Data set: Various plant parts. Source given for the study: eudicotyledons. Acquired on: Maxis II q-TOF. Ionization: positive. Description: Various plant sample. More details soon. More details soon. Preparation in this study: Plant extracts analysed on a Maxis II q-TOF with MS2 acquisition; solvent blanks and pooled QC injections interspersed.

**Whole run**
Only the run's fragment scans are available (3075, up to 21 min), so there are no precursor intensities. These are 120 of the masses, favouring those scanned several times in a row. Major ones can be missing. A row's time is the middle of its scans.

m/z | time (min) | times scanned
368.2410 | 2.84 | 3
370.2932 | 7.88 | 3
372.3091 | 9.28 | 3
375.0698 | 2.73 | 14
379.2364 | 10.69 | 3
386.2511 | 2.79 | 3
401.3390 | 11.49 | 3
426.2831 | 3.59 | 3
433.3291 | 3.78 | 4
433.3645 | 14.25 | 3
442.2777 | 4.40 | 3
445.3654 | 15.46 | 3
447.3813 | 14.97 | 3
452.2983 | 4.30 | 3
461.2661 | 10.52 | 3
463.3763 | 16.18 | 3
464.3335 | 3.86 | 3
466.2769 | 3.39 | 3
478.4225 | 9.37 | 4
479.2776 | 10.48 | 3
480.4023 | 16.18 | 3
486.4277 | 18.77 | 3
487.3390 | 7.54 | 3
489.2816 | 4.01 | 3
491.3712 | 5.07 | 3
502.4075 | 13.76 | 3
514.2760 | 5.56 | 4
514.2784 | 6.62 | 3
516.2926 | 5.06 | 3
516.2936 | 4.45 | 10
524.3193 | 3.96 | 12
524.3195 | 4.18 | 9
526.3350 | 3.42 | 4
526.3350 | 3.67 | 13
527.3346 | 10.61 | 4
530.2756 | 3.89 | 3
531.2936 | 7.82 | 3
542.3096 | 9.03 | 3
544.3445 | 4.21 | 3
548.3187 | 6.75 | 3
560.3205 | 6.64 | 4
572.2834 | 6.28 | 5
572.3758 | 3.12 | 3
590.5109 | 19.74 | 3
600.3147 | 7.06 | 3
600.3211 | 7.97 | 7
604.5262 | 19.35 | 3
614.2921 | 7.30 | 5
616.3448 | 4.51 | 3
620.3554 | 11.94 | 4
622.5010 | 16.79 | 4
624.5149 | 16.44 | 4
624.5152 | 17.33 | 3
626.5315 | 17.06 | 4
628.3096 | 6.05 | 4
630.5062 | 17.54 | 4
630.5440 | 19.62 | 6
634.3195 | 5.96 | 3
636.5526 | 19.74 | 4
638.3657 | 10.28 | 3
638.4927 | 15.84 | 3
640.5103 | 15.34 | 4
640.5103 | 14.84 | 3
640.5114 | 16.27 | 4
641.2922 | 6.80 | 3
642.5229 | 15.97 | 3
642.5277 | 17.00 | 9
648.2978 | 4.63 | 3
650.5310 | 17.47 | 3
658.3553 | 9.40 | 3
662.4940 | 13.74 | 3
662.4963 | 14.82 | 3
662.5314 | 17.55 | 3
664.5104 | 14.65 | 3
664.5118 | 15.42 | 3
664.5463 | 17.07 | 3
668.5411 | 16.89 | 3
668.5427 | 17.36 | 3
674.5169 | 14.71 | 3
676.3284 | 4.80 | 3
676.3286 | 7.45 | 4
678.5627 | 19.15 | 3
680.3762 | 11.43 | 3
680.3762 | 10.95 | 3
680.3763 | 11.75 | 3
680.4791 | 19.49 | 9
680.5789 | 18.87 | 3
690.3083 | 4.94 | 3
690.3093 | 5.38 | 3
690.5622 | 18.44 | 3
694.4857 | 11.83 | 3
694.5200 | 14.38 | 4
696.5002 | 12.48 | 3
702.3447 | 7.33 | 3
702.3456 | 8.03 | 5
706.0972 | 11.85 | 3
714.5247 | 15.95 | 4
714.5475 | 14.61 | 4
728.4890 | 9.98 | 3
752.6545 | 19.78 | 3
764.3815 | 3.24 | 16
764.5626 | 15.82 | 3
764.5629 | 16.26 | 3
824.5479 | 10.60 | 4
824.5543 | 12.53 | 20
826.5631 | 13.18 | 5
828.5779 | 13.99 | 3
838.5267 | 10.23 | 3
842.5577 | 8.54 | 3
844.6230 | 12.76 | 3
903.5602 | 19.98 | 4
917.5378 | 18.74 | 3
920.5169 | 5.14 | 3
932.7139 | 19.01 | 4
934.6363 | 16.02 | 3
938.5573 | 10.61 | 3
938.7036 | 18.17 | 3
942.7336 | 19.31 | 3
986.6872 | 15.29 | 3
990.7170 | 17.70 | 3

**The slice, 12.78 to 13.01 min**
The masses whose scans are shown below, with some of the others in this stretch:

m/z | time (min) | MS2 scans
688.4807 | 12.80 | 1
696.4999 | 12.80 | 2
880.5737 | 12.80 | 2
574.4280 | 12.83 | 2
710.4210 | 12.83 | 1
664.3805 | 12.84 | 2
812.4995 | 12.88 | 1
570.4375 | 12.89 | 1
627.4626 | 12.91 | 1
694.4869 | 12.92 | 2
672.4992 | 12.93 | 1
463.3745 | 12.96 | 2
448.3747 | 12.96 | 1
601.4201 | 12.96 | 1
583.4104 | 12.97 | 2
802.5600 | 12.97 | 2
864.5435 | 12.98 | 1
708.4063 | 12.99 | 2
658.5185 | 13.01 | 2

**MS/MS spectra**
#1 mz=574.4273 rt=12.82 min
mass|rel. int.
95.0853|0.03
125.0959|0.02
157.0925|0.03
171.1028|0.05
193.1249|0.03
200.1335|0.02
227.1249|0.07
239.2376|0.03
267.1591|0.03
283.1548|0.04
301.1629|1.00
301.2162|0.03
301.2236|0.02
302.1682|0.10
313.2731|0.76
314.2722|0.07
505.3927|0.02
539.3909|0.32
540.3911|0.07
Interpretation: Ion formula probably C31H60NO8+.
Annotated peaks:
  301.1629 C15H25O6+
  313.2731 C19H37O3+
  539.3909 C31H55O7+ (loss of H2O + NH3)
  540.3911 C30H54NO7+

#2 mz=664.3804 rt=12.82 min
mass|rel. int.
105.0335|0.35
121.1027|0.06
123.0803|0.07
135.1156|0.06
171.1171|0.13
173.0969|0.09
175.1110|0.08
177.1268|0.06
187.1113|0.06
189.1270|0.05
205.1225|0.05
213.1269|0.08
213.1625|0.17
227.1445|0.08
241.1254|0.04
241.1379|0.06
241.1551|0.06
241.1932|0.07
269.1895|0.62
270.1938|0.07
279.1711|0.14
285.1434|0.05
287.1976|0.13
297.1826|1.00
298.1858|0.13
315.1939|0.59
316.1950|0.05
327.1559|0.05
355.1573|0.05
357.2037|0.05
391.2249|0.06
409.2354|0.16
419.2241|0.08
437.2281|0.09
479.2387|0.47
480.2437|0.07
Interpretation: Low-mass fragments fit 171.1171 C13H15+. No formula scored well. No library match.

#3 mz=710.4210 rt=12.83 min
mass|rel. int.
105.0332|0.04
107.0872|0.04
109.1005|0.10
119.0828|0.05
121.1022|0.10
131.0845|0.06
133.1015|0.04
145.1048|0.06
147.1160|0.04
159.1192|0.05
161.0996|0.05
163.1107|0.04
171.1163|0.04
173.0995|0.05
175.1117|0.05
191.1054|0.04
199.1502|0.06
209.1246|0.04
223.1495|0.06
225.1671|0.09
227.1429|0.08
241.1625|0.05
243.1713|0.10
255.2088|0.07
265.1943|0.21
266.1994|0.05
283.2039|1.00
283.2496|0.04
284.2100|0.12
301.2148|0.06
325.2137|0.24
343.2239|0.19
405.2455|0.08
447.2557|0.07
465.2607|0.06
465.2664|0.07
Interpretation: Ion formula probably C41H60NO9+. Confidence 0.54.
Annotated peaks:
  109.1005 C8H13+
  131.0845 C10H11+
  171.1163 C13H15+
  175.1117 C12H15O+
  227.1429 C16H19O+
  255.2088 C19H27+
  265.1943 C20H25+
  283.2039 C20H27O+
  301.2148 C20H29O2+
  325.2137 C22H29O2+
  343.2239 C22H31O3+
  405.2455 C20H37O8+
  447.2557 C22H39O9+
  465.2607 C29H37O5+

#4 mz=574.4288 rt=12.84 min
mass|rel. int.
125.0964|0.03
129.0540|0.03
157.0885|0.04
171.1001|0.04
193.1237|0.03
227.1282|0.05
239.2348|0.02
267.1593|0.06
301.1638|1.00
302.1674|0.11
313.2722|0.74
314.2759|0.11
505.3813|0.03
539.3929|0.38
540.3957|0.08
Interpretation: Ion formula probably C31H60NO8+.
Annotated peaks:
  227.1282 C12H19O4+
  267.1593 C15H23O4+
  301.1638 C15H25O6+
  313.2722 C19H37O3+
  539.3929 C31H55O7+ (loss of H2O + NH3)

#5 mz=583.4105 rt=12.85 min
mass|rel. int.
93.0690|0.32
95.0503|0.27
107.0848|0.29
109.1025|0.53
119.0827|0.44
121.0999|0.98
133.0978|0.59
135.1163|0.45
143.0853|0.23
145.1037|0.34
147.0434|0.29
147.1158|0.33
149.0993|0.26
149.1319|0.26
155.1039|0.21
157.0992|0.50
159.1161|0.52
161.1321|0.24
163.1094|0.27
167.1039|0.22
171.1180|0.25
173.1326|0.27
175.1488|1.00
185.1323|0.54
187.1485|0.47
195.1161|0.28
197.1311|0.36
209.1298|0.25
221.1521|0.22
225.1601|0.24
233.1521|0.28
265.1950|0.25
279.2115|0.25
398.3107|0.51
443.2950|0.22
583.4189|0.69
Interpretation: Low-mass fragments fit 173.1326 C13H17+, 149.1319 C11H17+, 143.0853 C11H11+, 107.0848 C8H11+, 93.0690 C7H9+. No formula scored well. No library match.

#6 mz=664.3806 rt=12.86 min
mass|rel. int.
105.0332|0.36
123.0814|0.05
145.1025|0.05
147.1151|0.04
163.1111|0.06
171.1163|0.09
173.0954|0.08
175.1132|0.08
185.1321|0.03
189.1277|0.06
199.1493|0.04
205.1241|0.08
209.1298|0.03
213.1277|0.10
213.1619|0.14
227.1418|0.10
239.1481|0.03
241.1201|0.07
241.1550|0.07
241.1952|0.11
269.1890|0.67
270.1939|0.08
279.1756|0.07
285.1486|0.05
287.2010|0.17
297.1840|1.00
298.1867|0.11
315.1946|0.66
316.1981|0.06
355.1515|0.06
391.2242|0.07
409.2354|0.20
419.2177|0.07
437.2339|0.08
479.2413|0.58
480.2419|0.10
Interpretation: Ion formula probably C39H54NO8+. This ion alone may not settle the call. Confidence 0.53.
Annotated peaks:
  105.0332 C7H5O+
  163.1111 C11H15O+
  171.1163 C13H15+
  173.0954 C12H13O+
  189.1277 C13H17O+
  213.1277 C15H17O+
  213.1619 C16H21+
  227.1418 C16H19O+
  241.1952 C18H25+
  269.1890 C19H25O+
  285.1486 C18H21O3+
  287.2010 C19H27O2+
  297.1840 C20H25O2+
  315.1946 C20H27O3+
  355.1515 C21H23O5+
  391.2242 C26H31O3+
  409.2354 C26H33O4+
  479.2413 C29H35O6+

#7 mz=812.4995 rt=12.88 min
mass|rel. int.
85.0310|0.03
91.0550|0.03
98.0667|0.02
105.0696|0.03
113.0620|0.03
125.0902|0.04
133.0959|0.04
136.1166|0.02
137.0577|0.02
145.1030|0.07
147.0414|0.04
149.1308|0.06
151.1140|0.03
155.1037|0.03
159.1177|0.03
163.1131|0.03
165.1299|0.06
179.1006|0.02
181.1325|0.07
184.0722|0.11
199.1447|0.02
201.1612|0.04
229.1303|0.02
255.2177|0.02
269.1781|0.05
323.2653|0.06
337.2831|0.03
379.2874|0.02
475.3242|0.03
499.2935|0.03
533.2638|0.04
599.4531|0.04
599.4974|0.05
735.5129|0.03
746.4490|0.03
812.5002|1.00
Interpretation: Low-mass fragments fit 105.0696 C8H9+, 91.0550 C7H7+. Often a marker: 91.0550 (benzyl or tropylium); isomers are possible. No formula scored well. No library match.

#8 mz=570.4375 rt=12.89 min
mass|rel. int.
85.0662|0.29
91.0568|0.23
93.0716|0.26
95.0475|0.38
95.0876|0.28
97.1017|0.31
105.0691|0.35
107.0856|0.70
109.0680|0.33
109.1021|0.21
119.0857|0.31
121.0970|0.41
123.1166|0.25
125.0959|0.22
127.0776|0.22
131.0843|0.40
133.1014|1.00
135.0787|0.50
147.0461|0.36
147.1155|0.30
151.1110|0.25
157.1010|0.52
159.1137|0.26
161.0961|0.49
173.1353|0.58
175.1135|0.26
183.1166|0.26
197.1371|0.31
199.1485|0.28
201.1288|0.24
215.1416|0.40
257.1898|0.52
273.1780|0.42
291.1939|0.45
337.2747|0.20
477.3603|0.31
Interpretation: Low-mass fragments fit 157.1010 C12H13+, 131.0843 C10H11+, 125.0959 C8H13O+, 123.1166 C9H15+, 119.0857 C9H11+, 107.0856 C8H11+, 105.0691 C8H9+, 97.1017 C7H13+. No formula scored well. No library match.

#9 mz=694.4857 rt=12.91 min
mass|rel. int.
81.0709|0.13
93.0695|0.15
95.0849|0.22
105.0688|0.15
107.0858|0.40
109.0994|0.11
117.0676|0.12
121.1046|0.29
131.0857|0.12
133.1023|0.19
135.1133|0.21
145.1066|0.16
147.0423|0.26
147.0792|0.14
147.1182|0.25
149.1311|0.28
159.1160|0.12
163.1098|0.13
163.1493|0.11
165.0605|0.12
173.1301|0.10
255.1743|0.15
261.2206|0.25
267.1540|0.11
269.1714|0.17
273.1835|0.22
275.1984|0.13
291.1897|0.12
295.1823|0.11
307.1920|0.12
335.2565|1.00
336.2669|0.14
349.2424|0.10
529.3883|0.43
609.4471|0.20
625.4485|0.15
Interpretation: Low-mass fragments fit 131.0857 C10H11+, 107.0858 C8H11+, 105.0688 C8H9+, 95.0849 C7H11+, 93.0695 C7H9+. No formula scored well. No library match.

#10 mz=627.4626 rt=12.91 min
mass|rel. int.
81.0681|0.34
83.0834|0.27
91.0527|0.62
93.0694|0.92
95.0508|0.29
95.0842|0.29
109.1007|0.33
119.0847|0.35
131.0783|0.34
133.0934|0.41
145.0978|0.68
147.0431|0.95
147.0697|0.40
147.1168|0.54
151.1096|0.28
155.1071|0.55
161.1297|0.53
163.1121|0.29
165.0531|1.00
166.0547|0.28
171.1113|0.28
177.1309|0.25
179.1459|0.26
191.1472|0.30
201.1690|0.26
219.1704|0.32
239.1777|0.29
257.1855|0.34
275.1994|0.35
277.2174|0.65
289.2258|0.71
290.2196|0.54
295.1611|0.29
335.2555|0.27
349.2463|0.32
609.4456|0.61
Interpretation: Low-mass fragments fit 163.1121 C11H15O+, 155.1071 C9H15O2+, 119.0847 C9H11+, 109.1007 C8H13+, 93.0694 C7H9+. No formula scored well. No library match.

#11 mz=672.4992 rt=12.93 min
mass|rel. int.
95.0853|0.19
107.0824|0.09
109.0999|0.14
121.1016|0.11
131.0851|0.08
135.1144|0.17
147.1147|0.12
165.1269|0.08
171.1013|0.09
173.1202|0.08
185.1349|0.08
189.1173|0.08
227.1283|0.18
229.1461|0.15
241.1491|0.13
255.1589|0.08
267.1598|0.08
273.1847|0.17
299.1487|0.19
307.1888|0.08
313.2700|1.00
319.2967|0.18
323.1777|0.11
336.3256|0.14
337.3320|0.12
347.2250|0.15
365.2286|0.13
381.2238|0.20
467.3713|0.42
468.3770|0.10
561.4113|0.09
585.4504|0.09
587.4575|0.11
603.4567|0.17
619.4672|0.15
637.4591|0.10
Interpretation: Low-mass fragments fit 131.0851 C10H11+, 95.0853 C7H11+. No formula scored well. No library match.

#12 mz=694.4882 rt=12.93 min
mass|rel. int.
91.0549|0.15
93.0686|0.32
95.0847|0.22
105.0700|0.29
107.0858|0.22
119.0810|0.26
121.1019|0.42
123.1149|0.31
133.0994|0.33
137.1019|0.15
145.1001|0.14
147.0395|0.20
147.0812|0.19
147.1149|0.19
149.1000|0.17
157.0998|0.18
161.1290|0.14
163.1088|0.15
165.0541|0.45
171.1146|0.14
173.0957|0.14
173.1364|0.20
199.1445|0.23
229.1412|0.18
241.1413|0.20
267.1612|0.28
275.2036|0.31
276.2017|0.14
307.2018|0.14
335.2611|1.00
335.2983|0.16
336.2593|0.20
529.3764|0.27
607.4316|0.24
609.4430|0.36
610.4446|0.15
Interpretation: Low-mass fragments fit 119.0810 C4H11N2O2+, 107.0858 C8H11+, 105.0700 C8H9+, 95.0847 C7H11+, 91.0549 C7H7+. Often a marker: 91.0549 (benzyl or tropylium); isomers are possible. No formula scored well. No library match.

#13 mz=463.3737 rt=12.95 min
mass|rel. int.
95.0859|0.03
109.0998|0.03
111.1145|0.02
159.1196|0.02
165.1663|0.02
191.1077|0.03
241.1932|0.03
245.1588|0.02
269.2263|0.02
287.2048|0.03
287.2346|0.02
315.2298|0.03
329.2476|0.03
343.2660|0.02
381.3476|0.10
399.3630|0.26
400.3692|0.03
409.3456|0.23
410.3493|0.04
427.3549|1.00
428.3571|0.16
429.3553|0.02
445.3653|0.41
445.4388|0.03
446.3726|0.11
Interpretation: C29H51O4+; most likely C29H50O4 as [M+H]+. No structure assigned. Confidence 0.96.
Annotated peaks:
  399.3630 C28H47O+ (loss of CH2O2 + H2O)
  409.3456 C29H45O+ (loss of 3 H2O)
  427.3549 C29H47O2+ (loss of 2 H2O)
  445.3653 C29H49O3+ (loss of H2O)
  446.3726 C29H50O3+•

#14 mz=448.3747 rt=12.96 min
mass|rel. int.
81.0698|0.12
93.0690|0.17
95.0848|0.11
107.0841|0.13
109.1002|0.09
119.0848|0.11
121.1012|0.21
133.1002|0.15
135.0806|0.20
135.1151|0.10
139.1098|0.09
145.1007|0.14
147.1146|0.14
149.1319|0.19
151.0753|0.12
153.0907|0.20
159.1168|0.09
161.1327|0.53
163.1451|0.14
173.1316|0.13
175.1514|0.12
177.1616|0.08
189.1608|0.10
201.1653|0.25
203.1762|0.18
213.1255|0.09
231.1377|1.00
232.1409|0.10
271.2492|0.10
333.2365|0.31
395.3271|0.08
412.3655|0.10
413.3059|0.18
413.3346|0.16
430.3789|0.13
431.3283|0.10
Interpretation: Ion formula probably C28H50NO3+. Confidence 0.84.
Ranked candidates for C28H46O3 [M+NH4]+:
  C=C1C(=CC=C2CCCC3(C)C2CCC3C(C)CCCCC(C)(C)O)CC(O)CC1O 6%
  C=C1C(=CC=C2CCCC3(C)C2CCC3C(C)CCCC(C)(C)O)CC(O)CC1CO 6%
  C=C1C(=CC=C2CCCC3(C)C2CCC3C(C)CCCC(C)(O)CC)CC(O)CC1O 3%
  other 85%
Annotated peaks:
  81.0698 C6H9+
  93.0690 C7H9+
  95.0848 C7H11+
  109.1002 C8H13+
  119.0848 C9H11+
  135.0806 C9H11O+
  149.1319 C11H17+
  151.0753 C9H11O2+
  153.0907 C9H13O2+
  173.1316 C13H17+
  213.1255 C15H17O+
  231.1377 C15H19O2+

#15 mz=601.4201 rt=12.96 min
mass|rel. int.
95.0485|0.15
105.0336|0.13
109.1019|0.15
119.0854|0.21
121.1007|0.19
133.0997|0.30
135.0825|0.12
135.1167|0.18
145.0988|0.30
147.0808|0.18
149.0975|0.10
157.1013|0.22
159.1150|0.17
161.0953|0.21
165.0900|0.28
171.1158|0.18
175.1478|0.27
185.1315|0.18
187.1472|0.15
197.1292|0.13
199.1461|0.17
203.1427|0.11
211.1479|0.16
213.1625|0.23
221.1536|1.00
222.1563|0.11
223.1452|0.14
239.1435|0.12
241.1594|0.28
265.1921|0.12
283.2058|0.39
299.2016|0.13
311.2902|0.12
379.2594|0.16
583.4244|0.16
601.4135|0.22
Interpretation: Ion formula probably C40H57O4+. Confidence 0.54.
Annotated peaks:
  95.0485 C6H7O+
  105.0336 C7H5O+
  119.0854 C9H11+
  147.0808 C10H11O+
  157.1013 C12H13+
  161.0953 C11H13O+
  165.0900 C10H13O2+
  171.1158 C13H15+
  175.1478 C13H19+
  185.1315 C14H17+
  187.1472 C14H19+
  203.1427 C14H19O+
  211.1479 C16H19+
  213.1625 C16H21+
  221.1536 C14H21O2+
  239.1435 C17H19O+
  241.1594 C17H21O+
  283.2058 C20H27O+

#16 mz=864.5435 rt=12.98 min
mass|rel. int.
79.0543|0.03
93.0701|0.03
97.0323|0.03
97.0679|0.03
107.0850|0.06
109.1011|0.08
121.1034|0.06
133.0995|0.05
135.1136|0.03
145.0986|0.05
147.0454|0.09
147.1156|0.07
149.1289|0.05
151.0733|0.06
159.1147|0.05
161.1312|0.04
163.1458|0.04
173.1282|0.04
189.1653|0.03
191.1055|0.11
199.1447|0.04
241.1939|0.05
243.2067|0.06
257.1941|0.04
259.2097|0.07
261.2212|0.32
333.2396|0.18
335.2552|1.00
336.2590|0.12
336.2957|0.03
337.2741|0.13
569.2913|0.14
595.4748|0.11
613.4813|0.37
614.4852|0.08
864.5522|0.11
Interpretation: Low-mass fragments fit 109.1011 C8H13+, 107.0850 C8H11+. No formula scored well. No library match.

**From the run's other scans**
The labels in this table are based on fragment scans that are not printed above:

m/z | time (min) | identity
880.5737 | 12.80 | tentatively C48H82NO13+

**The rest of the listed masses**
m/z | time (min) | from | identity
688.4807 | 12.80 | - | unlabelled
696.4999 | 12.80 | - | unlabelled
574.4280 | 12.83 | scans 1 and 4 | tentatively C31H60NO8+
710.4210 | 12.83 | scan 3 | tentatively C41H60NO9+
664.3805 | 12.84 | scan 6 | tentatively C39H54NO8+
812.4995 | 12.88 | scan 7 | unlabelled
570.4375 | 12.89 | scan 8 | unlabelled
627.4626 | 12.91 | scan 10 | unlabelled
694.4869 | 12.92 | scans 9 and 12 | unlabelled
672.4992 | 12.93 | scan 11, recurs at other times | unlabelled (perhaps background, or a peak's tail)
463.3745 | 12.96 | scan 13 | probably C29H50O4 [M+H]+
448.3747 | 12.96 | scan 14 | tentatively C28H50NO3+
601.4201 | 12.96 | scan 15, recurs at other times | tentatively C40H57O4+ (perhaps background, or a peak's tail)
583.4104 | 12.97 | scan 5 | unlabelled
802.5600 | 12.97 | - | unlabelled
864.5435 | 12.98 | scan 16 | unlabelled
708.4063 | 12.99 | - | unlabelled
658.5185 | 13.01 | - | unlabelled